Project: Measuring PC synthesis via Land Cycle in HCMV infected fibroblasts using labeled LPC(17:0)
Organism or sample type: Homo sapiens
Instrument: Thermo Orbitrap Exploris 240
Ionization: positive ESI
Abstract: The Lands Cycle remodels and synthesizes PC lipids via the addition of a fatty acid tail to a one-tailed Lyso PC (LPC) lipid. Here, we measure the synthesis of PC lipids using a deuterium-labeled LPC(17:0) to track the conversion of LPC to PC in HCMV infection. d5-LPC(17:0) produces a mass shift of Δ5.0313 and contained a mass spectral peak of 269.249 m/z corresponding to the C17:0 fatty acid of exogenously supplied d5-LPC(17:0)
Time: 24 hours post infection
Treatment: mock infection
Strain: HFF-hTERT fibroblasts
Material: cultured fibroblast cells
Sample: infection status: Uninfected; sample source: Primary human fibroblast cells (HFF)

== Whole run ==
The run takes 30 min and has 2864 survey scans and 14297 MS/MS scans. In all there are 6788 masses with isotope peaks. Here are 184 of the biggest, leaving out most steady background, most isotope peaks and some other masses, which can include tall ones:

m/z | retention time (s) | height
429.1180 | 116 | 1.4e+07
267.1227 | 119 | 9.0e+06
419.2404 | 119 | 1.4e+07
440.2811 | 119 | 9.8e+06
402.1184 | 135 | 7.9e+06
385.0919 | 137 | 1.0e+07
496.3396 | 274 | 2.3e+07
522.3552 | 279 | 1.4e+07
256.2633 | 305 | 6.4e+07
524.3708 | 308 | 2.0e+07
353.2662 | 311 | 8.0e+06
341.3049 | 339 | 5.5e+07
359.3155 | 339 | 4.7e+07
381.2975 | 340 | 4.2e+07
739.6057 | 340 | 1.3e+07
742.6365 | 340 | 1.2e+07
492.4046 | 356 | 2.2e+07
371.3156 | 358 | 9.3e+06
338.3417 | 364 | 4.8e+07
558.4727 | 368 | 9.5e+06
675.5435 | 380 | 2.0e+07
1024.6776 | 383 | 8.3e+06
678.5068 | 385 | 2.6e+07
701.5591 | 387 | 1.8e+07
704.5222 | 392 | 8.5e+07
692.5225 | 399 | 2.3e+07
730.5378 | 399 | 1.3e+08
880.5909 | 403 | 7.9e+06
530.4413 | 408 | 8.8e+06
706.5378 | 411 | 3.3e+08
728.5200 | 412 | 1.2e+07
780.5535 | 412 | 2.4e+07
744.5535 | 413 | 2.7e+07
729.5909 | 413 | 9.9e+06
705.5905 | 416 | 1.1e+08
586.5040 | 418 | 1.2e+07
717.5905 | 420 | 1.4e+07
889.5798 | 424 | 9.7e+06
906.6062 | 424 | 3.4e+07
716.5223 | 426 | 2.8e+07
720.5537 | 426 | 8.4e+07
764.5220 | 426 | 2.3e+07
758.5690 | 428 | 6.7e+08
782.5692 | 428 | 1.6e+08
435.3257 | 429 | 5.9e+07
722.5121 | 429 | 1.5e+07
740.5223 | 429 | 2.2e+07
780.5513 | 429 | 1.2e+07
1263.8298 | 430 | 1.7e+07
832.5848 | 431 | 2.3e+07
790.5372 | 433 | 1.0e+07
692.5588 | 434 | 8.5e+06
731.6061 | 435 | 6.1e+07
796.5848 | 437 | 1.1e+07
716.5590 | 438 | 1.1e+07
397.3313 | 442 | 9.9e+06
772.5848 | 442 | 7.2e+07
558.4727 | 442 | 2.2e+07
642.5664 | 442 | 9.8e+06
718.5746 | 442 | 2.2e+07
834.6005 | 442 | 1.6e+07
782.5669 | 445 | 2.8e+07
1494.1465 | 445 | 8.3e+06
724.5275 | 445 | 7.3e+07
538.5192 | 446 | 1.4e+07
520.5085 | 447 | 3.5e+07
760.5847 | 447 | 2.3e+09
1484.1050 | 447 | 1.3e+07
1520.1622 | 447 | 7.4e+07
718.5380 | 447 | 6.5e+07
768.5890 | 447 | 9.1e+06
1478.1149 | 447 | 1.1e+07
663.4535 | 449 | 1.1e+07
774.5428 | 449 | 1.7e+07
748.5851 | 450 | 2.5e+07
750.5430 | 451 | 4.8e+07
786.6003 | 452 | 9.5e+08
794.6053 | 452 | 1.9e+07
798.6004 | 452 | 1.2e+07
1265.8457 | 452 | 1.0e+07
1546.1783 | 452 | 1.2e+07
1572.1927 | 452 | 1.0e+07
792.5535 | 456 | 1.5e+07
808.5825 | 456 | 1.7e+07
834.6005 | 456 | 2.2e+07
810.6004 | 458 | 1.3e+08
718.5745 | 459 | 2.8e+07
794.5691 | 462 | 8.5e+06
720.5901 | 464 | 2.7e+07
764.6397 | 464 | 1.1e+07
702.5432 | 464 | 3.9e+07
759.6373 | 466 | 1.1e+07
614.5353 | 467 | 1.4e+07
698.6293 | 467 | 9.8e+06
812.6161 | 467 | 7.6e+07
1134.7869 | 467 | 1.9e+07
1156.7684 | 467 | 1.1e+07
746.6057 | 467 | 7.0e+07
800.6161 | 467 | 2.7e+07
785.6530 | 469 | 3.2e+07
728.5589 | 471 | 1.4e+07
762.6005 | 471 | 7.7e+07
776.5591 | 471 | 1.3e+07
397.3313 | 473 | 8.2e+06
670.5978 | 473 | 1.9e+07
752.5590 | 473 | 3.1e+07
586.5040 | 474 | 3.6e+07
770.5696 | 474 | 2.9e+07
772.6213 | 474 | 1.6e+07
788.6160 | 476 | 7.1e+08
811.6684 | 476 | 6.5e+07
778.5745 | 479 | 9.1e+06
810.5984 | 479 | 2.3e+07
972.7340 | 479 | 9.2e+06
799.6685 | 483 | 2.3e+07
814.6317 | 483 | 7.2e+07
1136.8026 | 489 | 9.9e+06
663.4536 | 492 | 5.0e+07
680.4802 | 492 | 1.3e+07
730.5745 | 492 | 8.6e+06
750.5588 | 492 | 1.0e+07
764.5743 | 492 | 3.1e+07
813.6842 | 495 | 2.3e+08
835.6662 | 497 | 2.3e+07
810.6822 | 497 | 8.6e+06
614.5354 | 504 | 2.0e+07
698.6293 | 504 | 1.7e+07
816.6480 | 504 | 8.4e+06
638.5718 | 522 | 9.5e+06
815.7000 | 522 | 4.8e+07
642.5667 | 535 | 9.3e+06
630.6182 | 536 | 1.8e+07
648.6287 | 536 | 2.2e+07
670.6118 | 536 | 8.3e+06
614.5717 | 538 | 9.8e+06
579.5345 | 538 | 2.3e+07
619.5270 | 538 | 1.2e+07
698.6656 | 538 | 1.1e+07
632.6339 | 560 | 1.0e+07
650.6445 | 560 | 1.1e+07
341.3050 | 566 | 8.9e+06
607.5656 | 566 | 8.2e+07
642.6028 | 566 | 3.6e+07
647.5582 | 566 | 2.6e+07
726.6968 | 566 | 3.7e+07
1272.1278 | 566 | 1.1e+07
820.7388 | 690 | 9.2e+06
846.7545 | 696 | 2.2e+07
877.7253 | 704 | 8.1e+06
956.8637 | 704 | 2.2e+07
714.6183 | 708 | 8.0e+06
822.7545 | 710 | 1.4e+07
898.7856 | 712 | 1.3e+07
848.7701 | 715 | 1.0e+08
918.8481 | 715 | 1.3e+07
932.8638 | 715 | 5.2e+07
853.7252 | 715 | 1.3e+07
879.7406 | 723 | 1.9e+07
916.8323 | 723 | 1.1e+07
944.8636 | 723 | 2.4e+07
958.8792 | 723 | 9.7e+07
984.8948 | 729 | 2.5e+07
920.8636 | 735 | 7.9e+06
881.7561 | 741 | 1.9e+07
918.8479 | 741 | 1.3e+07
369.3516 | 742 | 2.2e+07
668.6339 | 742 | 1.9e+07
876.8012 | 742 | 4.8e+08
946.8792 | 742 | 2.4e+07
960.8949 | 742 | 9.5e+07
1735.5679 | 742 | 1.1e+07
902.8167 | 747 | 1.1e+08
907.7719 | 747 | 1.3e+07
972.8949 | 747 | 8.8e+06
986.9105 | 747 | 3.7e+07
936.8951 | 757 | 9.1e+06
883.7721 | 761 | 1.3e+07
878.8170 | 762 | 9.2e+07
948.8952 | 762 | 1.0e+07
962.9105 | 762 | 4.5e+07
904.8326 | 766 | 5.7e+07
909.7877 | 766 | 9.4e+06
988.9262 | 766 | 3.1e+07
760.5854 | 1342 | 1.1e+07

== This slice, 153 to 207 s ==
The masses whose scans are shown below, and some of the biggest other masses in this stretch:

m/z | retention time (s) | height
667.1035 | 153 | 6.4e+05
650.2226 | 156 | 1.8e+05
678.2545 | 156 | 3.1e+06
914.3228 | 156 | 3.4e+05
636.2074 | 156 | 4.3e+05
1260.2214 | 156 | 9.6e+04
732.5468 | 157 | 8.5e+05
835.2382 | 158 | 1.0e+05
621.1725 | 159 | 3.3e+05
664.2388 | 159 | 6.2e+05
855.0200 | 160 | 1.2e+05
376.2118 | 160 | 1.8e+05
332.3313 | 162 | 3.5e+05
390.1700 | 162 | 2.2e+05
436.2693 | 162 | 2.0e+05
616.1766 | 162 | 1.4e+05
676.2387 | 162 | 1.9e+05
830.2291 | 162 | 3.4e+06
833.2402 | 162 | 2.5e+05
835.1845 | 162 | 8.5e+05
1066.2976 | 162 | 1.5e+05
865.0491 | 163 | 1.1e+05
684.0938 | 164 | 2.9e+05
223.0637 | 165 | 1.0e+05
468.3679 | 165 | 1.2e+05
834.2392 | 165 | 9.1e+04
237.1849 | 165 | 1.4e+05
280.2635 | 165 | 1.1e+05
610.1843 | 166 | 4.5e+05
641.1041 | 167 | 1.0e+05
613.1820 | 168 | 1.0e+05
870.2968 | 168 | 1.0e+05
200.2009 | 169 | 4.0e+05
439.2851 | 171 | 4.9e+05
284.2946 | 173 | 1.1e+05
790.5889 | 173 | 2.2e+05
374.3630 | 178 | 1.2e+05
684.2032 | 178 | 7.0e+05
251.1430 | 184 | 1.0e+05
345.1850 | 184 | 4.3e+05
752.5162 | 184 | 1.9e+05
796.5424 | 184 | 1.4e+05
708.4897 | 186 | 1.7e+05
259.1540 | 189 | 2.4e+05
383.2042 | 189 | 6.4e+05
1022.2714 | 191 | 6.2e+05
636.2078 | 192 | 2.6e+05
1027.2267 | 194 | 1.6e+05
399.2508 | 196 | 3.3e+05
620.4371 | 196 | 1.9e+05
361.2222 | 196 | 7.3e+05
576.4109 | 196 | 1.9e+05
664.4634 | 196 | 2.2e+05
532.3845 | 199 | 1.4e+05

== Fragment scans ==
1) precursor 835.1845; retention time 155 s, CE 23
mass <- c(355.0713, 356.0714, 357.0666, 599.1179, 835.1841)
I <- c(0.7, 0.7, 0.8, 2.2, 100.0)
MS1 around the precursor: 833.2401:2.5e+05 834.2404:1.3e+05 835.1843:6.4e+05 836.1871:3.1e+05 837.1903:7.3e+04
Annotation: Ion C42H36NaO17+, likely [M+Na]+ of C42H36O17; structure open. Another ion of the same compound would help confirm this.
Fragment ions: 835.1841 = C42H36NaO17+ precursor; 599.1179 = C32H23O12+; 356.0714 = C13H17NaO10+•

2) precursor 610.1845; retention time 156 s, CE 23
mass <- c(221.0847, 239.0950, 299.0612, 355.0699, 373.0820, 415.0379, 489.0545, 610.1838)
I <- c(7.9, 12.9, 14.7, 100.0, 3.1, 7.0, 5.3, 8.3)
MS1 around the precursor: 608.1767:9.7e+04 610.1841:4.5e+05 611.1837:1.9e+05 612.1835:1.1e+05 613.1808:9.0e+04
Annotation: Reads as siloxane background ion.

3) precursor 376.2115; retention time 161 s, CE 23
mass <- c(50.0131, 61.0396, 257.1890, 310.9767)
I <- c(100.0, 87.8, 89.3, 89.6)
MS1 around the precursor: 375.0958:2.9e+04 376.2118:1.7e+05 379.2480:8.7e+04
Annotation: Best ion formula, uncertain: C21H30NO5+. Another ion of the same compound would help confirm this. Some main peaks are unassigned, so the spectrum may be mixed.

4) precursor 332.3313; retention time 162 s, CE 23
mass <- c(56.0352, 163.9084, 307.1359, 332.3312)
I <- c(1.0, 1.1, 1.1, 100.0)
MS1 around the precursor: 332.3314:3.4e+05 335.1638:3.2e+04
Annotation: Best ion formula, uncertain: C23H42N+.

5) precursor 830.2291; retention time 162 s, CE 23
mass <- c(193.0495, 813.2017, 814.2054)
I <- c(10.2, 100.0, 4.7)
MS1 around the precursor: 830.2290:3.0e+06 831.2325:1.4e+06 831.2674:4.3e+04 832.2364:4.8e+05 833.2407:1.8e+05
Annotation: Elutes with scan 1, and the two masses fit one molecule, C42H36O17, as [M+Na]+ there and [M+NH4]+ here. Tentatively O=C1OCCOCCOC(=O)c2ccc(cc2)C(=O)OCCOC(=O)c2ccc(cc2)C(=O)OCCOC(=O)c2ccc(cc2)C(=O)OCCOC(=O)c2ccc1cc2 (C42H36O17, [M+NH4]+).
Structure candidates for C42H36O17 [M+NH4]+, most likely first: O=C1OCCOCCOC(=O)c2ccc(cc2)C(=O)OCCOC(=O)c2ccc(cc2)C(=O)OCCOC(=O)c2ccc(cc2)C(=O)OCCOC(=O)c2ccc1cc2 (0.54); none of these (0.46)
Fragment ions: 813.2017 = C42H37O17+ (loss of NH3); 193.0495 = C10H9O4+

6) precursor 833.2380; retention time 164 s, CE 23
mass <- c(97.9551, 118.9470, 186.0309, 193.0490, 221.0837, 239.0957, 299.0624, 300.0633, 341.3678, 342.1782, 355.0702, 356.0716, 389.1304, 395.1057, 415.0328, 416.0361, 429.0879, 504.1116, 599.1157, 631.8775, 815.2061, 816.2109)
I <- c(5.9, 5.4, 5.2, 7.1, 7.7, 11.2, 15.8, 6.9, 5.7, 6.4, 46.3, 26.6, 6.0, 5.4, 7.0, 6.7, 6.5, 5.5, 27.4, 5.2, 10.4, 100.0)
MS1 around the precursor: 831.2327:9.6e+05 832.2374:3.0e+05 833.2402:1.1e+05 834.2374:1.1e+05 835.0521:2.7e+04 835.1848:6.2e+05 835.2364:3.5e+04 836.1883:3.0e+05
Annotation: Reads as siloxane background ion. A better scan would help confirm this.

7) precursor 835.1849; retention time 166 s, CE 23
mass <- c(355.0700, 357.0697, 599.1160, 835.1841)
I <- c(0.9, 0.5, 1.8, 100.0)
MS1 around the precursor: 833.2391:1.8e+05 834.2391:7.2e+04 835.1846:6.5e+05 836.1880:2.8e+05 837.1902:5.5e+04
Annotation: Comes out with scan 5, and together they fit one molecule, C42H36O17, as [M+NH4]+ there and [M+Na]+ here. That would make the ion C42H36NaO17+.
Fragment ions: 835.1841 = C42H36NaO17+ precursor; 599.1160 = C30H24NaO12+

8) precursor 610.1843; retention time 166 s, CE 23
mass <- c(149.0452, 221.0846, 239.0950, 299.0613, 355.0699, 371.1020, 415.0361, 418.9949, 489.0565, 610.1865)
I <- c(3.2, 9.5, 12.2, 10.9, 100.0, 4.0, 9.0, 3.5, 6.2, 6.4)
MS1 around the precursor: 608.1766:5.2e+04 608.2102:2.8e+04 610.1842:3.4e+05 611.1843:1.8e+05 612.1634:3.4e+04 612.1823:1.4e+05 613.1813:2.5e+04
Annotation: Reads as siloxane background ion.

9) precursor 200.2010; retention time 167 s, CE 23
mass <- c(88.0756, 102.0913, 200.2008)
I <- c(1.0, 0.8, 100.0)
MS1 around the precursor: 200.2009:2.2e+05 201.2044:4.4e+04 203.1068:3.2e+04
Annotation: Tentatively Dodecanamide, CCCCCCCCCCCC(N)=O or a related isomer (C12H25NO, [M+H]+).
Fragment ions: 200.2008 = C12H26NO+ precursor; 102.0913 = C5H12NO+ (loss of C7H14); 88.0756 = C4H10NO+

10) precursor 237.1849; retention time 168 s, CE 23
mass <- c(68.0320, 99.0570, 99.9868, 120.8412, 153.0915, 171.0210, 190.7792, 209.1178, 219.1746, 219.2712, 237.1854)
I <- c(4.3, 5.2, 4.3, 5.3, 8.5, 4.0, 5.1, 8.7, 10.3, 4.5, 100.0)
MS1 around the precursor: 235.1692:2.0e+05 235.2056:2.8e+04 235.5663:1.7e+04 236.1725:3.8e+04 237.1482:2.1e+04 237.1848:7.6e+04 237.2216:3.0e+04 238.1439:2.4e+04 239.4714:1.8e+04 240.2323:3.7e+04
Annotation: Ion formula C15H25O2+; adduct and structure open.

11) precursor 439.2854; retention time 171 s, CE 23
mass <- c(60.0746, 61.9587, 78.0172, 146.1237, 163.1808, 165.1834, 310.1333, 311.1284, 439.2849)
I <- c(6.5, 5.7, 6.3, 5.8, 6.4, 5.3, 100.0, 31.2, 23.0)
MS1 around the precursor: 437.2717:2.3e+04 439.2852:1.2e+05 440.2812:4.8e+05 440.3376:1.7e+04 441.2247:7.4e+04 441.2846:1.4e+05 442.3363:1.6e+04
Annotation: Candidate ion formulas, none certain: C29H35N4+ 0.61. Under C29H35N4+: assigned ions: 311.1284 C20H15N4+, 310.1333 C21H16N3+.

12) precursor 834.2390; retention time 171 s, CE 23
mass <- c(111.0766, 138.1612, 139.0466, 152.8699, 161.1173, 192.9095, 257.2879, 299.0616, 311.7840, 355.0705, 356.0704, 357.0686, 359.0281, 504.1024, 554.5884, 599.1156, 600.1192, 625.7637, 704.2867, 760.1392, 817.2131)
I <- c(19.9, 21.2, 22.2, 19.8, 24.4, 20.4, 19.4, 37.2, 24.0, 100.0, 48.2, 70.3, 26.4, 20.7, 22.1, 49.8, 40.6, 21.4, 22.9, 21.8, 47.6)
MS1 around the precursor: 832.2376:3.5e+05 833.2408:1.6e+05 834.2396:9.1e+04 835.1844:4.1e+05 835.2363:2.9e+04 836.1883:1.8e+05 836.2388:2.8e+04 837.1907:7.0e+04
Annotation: Neutral losses: NH3 to 817.2131.

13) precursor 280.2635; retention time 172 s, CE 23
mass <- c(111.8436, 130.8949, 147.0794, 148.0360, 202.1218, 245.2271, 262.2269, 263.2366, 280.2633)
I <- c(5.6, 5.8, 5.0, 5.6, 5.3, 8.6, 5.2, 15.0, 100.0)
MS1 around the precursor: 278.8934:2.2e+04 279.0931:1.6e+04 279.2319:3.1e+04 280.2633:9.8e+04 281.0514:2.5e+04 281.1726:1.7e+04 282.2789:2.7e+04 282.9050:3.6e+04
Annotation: Ion formula C18H34NO+; adduct and structure open.

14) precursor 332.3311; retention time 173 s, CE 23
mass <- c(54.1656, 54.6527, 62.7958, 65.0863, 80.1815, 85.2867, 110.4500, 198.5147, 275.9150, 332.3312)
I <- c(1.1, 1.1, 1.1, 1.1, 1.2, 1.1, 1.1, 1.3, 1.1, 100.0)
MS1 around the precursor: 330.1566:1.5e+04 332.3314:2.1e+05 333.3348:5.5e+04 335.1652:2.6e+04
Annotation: Ion formula C23H42N+; adduct and structure open. A better scan would help confirm this.

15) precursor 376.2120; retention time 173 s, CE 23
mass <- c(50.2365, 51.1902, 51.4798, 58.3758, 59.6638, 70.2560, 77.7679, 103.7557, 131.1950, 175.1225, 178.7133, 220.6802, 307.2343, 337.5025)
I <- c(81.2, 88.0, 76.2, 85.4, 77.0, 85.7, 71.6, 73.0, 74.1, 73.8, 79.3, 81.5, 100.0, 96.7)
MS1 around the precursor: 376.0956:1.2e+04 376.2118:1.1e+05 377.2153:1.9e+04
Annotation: Best ion formula, uncertain: C21H30NO5+. Another ion of the same compound would help confirm this. Some main peaks are unassigned, so the spectrum may be mixed.

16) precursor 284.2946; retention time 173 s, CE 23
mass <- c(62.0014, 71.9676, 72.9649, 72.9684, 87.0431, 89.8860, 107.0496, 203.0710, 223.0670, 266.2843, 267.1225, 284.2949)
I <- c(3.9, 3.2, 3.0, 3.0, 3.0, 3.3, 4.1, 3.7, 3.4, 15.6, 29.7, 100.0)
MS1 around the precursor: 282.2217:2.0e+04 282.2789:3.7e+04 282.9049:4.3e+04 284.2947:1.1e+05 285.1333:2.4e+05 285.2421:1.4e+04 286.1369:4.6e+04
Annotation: Ion C18H38NO+, likely [M+H]+ of C18H37NO; structure open.

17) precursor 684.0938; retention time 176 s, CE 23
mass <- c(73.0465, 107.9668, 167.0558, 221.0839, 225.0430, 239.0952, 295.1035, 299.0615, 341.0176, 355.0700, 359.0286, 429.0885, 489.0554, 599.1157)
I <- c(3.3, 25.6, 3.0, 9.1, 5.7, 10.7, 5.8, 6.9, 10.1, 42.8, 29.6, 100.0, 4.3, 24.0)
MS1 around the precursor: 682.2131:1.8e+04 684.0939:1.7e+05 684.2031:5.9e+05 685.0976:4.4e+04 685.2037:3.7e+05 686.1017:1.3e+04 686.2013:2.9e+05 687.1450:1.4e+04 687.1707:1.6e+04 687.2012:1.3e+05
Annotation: Reads as siloxane background ion. The spectrum may be mixed.

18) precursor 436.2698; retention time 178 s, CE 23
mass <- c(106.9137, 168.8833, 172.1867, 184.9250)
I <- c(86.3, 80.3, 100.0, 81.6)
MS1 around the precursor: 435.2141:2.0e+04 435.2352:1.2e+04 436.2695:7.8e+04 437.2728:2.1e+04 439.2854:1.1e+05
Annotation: Best ion formula, uncertain: C24H38NO6+. Another ion of the same compound would help confirm this. Some main peaks are unassigned, so the spectrum may be mixed.

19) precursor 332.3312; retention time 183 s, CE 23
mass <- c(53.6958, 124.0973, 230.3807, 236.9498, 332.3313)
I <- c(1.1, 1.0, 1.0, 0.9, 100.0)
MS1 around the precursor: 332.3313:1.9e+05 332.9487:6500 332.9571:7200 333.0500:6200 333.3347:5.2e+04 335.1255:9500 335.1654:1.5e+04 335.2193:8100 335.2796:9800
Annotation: Ion formula C23H42N+; adduct and structure open. A better scan would help confirm this.

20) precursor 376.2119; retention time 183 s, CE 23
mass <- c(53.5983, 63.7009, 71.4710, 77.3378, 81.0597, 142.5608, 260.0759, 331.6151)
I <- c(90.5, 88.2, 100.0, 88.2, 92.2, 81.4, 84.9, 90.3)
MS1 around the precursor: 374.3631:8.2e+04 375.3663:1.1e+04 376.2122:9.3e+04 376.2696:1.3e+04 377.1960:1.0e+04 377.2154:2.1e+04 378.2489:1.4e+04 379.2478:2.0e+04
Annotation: Best ion formula, uncertain: C21H30NO5+. Another ion of the same compound would help confirm this. Some main peaks are unassigned, so the spectrum may be mixed.

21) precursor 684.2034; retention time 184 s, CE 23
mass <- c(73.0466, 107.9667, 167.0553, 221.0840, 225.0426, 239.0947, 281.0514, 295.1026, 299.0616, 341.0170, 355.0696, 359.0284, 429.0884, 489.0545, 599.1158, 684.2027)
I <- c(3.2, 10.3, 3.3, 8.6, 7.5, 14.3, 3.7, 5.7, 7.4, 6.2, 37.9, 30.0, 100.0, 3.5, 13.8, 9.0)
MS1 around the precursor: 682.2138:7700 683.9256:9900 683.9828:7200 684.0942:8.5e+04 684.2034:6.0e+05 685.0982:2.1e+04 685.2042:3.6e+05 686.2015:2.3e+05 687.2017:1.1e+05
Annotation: Reads as siloxane background ion.

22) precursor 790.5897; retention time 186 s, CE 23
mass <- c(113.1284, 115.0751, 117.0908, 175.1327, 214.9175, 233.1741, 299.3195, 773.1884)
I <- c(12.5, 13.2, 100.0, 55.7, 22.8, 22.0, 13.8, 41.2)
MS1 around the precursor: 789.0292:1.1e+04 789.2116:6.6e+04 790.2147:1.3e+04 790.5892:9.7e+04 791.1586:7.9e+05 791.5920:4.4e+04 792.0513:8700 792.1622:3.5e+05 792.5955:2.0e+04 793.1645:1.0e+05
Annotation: Tentatively CC(O)COC(C)COC(C)COC(C)COC(C)COC(C)COC(C)COC(C)COC(C)COC(C)COC(C)COC(C)COC(C)CO (C39H80O14, [M+NH4]+). Likely class: Organooxygen compounds. The spectrum may be mixed.
Structure candidates for C39H80O14 [M+NH4]+, most likely first: CC(O)COC(C)COC(C)COC(C)COC(C)COC(C)COC(C)COC(C)COC(C)COC(C)COC(C)COC(C)COC(C)CO (0.66); none of these (0.34)
Fragment ions: 233.1741 = C12H25O4+; 175.1327 = C9H19O3+; 117.0908 = C6H13O2+; 115.0751 = C6H11O2+

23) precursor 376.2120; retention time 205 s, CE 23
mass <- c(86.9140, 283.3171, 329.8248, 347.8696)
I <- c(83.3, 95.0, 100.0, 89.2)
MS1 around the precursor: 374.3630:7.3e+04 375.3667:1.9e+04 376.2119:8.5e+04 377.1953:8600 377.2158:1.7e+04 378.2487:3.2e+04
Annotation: Best ion formula, uncertain: C21H30NO5+. Another ion of the same compound would help confirm this. Some main peaks are unassigned, so the spectrum may be mixed.

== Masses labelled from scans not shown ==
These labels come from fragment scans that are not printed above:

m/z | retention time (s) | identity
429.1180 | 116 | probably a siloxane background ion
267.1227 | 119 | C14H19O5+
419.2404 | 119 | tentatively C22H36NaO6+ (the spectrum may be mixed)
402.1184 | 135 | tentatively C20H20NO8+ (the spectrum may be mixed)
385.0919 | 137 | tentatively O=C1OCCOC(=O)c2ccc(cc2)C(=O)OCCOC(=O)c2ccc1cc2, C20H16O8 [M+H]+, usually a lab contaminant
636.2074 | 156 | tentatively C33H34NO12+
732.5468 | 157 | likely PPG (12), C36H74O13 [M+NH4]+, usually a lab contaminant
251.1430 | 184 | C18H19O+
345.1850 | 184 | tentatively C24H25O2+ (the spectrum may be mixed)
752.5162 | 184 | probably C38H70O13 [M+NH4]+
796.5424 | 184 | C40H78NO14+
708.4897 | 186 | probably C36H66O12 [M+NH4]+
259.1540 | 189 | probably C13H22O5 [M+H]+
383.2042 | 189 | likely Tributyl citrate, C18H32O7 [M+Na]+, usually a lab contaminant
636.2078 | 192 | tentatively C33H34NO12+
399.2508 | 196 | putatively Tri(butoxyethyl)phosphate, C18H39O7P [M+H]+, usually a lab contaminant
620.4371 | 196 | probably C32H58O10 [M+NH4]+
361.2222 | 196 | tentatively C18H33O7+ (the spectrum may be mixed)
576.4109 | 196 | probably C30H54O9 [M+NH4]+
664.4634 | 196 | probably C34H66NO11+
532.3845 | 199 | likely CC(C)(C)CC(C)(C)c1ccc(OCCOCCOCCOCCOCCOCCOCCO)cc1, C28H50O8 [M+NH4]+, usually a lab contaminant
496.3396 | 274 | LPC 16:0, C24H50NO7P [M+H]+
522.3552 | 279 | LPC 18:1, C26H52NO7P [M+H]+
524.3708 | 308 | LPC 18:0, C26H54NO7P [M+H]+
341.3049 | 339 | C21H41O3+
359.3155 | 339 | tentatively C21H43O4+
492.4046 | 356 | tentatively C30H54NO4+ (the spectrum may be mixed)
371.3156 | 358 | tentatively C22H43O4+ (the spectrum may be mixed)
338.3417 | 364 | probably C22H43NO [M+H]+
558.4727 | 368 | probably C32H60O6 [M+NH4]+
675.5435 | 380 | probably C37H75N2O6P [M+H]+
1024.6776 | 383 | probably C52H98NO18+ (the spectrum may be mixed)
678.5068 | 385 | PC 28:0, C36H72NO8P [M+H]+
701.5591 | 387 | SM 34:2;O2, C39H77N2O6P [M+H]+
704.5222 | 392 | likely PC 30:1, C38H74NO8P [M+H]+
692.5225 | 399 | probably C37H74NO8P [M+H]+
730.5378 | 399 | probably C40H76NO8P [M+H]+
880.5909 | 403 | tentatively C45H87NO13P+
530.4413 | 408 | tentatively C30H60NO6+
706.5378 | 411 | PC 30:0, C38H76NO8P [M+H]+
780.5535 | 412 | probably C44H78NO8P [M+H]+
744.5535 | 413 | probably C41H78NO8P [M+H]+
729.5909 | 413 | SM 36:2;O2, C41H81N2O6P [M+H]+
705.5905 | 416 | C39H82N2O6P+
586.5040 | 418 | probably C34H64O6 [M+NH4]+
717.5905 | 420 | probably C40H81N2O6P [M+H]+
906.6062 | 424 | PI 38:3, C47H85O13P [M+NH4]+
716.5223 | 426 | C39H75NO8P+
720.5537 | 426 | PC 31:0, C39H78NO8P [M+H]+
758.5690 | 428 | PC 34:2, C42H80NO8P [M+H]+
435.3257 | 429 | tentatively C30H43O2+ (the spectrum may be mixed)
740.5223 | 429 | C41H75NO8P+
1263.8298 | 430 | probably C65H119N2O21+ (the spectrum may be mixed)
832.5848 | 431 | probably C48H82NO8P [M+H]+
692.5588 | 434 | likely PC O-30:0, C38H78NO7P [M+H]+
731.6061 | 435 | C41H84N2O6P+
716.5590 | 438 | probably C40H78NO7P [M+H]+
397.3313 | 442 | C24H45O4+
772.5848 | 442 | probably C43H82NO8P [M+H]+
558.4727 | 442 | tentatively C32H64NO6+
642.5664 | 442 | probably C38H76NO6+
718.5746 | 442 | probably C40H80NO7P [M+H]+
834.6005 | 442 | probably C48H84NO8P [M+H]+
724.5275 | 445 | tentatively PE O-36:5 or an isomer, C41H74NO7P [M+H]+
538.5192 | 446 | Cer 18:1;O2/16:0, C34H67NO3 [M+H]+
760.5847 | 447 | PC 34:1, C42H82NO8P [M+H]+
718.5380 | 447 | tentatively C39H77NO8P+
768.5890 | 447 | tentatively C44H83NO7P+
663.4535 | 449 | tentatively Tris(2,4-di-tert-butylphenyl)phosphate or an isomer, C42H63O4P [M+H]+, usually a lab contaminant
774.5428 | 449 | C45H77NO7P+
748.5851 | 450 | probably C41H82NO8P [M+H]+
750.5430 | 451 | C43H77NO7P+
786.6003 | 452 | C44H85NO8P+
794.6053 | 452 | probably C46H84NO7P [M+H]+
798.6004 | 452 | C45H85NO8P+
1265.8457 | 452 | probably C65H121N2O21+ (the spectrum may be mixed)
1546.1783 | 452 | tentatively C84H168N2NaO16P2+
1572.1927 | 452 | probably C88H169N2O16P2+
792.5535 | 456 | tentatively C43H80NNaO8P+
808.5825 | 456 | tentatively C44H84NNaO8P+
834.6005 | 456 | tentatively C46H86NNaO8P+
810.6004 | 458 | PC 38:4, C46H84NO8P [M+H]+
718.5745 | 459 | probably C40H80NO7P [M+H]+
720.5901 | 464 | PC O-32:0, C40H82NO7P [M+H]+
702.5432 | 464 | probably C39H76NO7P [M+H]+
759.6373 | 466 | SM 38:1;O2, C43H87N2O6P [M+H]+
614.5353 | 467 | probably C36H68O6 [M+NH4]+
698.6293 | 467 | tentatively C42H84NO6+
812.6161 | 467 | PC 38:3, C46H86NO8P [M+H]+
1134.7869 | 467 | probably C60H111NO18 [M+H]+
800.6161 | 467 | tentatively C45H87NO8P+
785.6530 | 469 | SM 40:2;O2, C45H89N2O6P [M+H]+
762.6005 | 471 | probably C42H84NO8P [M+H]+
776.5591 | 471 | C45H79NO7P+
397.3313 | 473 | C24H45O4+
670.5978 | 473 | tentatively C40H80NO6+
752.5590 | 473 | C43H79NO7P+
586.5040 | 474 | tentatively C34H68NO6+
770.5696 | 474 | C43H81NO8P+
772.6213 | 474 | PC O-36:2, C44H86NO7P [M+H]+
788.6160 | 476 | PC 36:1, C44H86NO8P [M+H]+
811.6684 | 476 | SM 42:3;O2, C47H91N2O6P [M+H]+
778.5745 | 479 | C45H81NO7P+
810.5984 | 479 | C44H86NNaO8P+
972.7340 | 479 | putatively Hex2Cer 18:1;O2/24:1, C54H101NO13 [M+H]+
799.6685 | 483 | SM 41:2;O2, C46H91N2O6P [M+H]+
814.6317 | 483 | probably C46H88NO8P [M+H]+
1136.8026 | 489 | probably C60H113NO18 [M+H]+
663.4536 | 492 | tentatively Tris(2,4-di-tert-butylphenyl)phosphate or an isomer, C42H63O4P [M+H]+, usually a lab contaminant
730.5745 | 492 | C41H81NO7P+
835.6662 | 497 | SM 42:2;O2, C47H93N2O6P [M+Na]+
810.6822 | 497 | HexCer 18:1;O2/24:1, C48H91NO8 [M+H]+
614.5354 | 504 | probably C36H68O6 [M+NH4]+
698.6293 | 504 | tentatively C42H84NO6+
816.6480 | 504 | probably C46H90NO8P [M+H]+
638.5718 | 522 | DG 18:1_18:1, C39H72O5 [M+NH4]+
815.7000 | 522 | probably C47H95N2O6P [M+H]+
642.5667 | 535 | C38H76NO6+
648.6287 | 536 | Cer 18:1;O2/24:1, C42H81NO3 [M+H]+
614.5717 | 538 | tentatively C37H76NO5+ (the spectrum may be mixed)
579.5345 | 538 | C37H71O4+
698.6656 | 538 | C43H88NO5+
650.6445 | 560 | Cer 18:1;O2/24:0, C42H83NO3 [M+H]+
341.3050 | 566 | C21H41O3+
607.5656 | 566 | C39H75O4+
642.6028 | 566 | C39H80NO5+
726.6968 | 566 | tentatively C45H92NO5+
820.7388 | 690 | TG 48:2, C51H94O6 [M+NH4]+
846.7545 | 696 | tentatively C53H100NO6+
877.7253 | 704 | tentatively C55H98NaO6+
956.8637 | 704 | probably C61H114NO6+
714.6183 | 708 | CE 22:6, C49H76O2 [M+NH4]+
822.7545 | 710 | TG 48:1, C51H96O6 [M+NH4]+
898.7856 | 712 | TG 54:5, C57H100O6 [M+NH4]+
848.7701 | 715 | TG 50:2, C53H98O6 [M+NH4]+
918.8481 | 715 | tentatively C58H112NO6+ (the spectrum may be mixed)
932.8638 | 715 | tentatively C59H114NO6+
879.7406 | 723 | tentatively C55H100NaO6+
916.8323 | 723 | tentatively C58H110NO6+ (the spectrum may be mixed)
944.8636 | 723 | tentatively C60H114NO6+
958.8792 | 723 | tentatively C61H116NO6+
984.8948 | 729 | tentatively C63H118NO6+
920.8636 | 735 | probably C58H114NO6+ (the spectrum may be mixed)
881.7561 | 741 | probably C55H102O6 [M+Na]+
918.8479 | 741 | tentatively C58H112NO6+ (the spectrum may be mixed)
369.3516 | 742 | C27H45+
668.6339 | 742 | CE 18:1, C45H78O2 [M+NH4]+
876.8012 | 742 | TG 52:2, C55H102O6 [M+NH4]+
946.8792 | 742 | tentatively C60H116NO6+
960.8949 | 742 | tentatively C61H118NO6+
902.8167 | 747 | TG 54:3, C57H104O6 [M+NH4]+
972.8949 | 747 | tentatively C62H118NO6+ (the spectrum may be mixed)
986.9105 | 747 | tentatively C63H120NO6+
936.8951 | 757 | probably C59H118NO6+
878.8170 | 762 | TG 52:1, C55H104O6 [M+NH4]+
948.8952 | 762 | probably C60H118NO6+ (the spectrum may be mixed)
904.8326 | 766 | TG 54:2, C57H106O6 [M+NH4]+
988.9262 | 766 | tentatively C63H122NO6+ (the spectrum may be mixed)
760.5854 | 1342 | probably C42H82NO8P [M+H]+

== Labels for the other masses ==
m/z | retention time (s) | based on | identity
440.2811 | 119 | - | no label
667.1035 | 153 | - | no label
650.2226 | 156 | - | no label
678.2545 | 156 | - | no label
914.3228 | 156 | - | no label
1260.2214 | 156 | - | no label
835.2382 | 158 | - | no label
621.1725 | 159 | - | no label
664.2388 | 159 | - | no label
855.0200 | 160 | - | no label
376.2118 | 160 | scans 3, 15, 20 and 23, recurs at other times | tentatively C21H30NO5+ (the spectrum may be mixed) (perhaps background, or a peak's tail)
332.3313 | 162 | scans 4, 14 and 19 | tentatively C23H42N+
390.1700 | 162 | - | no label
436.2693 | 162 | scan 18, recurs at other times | tentatively C24H38NO6+ (the spectrum may be mixed) (perhaps background, or a peak's tail)
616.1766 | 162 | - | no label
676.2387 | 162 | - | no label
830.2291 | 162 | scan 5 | tentatively O=C1OCCOCCOC(=O)c2ccc(cc2)C(=O)OCCOC(=O)c2ccc(cc2)C(=O)OCCOC(=O)c2ccc(cc2)C(=O)OCCOC(=O)c2ccc1cc2, C42H36O17 [M+NH4]+, usually a lab contaminant
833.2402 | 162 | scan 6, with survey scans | probably an isotope peak of 830.2291
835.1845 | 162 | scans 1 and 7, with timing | probably [M+Na]+ of the molecule that gives 830.2291 (C42H36O17), usually a lab contaminant
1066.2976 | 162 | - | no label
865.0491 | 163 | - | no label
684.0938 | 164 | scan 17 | probably a siloxane background ion
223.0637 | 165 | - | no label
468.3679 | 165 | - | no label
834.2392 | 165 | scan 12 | no label
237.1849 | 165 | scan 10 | probably C15H25O2+
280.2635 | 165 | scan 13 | probably C18H34NO+
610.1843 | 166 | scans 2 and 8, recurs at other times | probably a siloxane background ion (perhaps background, or a peak's tail)
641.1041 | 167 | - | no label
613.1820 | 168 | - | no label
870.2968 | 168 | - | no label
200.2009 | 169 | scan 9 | tentatively Dodecanamide or an isomer, C12H25NO [M+H]+, usually a lab contaminant
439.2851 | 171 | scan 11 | no label
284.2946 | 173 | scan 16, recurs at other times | probably C18H37NO [M+H]+ (perhaps background, or a peak's tail)
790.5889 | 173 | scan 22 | tentatively CC(O)COC(C)COC(C)COC(C)COC(C)COC(C)COC(C)COC(C)COC(C)COC(C)COC(C)COC(C)COC(C)CO, C39H80O14 [M+NH4]+ (the spectrum may be mixed), usually a lab contaminant
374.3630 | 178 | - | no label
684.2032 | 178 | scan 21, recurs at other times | probably a siloxane background ion (perhaps background, or a peak's tail)
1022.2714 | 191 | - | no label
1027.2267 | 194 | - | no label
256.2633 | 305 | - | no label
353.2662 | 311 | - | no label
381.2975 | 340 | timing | probably [M+Na]+ of the molecule that gives 359.3155 (tentatively C21H42O4)
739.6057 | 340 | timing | probably [2M+Na]+ of the molecule that gives 359.3155 (tentatively C21H42O4)
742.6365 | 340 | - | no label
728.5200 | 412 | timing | probably [M+Na]+ of the molecule that gives 706.5378 (PC 30:0)
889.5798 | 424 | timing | probably [M+H]+ of the molecule that gives 906.6062 (PI 38:3)
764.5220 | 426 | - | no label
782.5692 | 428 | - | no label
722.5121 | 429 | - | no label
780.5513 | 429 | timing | probably [M+Na]+ of the molecule that gives 758.5690 (PC 34:2)
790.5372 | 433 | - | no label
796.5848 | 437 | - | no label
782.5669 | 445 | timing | probably [M+Na]+ of the molecule that gives 760.5847 (PC 34:1)
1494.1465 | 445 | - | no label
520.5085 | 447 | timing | probably [M+H-H2O]+ of the molecule that gives 538.5192 (Cer 18:1;O2/16:0)
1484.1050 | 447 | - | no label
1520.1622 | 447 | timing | probably [2M+H]+ of the molecule that gives 760.5847 (PC 34:1)
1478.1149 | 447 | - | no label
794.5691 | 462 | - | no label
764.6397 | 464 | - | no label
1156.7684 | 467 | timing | probably [M+Na]+ of the molecule that gives 1134.7869 (C60H111NO18)
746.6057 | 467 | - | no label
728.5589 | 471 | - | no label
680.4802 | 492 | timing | probably [M+NH4]+ of the molecule that gives 663.4536 (tentatively Tris(2,4-di-tert-butylphenyl)phosphate or an isomer), usually a lab contaminant
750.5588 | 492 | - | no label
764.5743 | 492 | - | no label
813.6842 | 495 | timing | probably [M+H]+ of the molecule that gives 835.6662 (SM 42:2;O2)
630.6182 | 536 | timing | probably [M+H-H2O]+ of the molecule that gives 648.6287 (Cer 18:1;O2/24:1)
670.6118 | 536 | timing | probably [M+Na]+ of the molecule that gives 648.6287 (Cer 18:1;O2/24:1)
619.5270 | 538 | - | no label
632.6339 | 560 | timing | probably [M+H-H2O]+ of the molecule that gives 650.6445 (Cer 18:1;O2/24:0)
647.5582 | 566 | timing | probably [M+Na]+ of the molecule that gives 642.6028 (C39H76O5)
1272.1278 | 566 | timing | probably [2M+Na]+ of the molecule that gives 642.6028 (C39H76O5)
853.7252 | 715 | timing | probably [M+Na]+ of the molecule that gives 848.7701 (TG 50:2)
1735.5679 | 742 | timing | probably [2M+NH4]+ of the molecule that gives 876.8012 (TG 52:2)
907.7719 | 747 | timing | probably [M+Na]+ of the molecule that gives 902.8167 (TG 54:3)
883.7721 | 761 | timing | probably [M+Na]+ of the molecule that gives 878.8170 (TG 52:1)
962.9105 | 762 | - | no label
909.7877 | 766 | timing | probably [M+Na]+ of the molecule that gives 904.8326 (TG 54:2)

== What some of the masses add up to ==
- At 162 s, 2 masses probably come from one molecule, tentatively O=C1OCCOCCOC(=O)c2ccc(cc2)C(=O)OCCOC(=O)c2ccc(cc2)C(=O)OCCOC(=O)c2ccc(cc2)C(=O)OCCOC(=O)c2ccc1cc2 (C42H36O17), usually a lab contaminant: 830.2291 [M+NH4]+ and 835.1845 [M+Na]+.
- At 339 s, 3 masses probably come from one molecule, C21H42O4: 359.3155 [M+H]+, 381.2975 [M+Na]+ and 739.6057 [2M+Na]+.
- At 411 s, 2 masses probably come from one molecule, PC 30:0 (C38H76NO8P): 706.5378 [M+H]+ and 728.5200 [M+Na]+.
- At 424 s, 2 masses probably come from one molecule, PI 38:3 (C47H85O13P): 906.6062 [M+NH4]+ and 889.5798 [M+H]+.
- At 428 s, 2 masses probably come from one molecule, PC 34:2 (C42H80NO8P): 758.5690 [M+H]+ and 780.5513 [M+Na]+.
- At 446 s, 2 masses probably come from one molecule, Cer 18:1;O2/16:0 (C34H67NO3): 538.5192 [M+H]+ and 520.5085 [M+H-H2O]+.
- At 447 s, 3 masses probably come from one molecule, PC 34:1 (C42H82NO8P): 760.5847 [M+H]+, 782.5669 [M+Na]+ and 1520.1622 [2M+H]+.
- At 467 s, 2 masses probably come from one molecule, C60H111NO18: 1134.7869 [M+H]+ and 1156.7684 [M+Na]+.
- At 492 s, 2 masses probably come from one molecule, tentatively Tris(2,4-di-tert-butylphenyl)phosphate or an isomer (C42H63O4P), usually a lab contaminant: 663.4536 [M+H]+ and 680.4802 [M+NH4]+.
- At 497 s, 2 masses probably come from one molecule, SM 42:2;O2 (C47H93N2O6P): 835.6662 [M+Na]+ and 813.6842 [M+H]+.
- At 536 s, 3 masses probably come from one molecule, Cer 18:1;O2/24:1 (C42H81NO3): 648.6287 [M+H]+, 670.6118 [M+Na]+ and 630.6182 [M+H-H2O]+.
- At 560 s, 2 masses probably come from one molecule, Cer 18:1;O2/24:0 (C42H83NO3): 650.6445 [M+H]+ and 632.6339 [M+H-H2O]+.
- At 566 s, 3 masses probably come from one molecule, C39H76O5: 642.6028 [M+NH4]+, 647.5582 [M+Na]+ and 1272.1278 [2M+Na]+.
- At 715 s, 2 masses probably come from one molecule, TG 50:2 (C53H98O6): 848.7701 [M+NH4]+ and 853.7252 [M+Na]+.
- At 742 s, 2 masses probably come from one molecule, TG 52:2 (C55H102O6): 876.8012 [M+NH4]+ and 1735.5679 [2M+NH4]+.
- At 747 s, 2 masses probably come from one molecule, TG 54:3 (C57H104O6): 902.8167 [M+NH4]+ and 907.7719 [M+Na]+.
- At 762 s, 2 masses probably come from one molecule, TG 52:1 (C55H104O6): 878.8170 [M+NH4]+ and 883.7721 [M+Na]+.
- At 766 s, 2 masses probably come from one molecule, TG 54:2 (C57H106O6): 904.8326 [M+NH4]+ and 909.7877 [M+Na]+.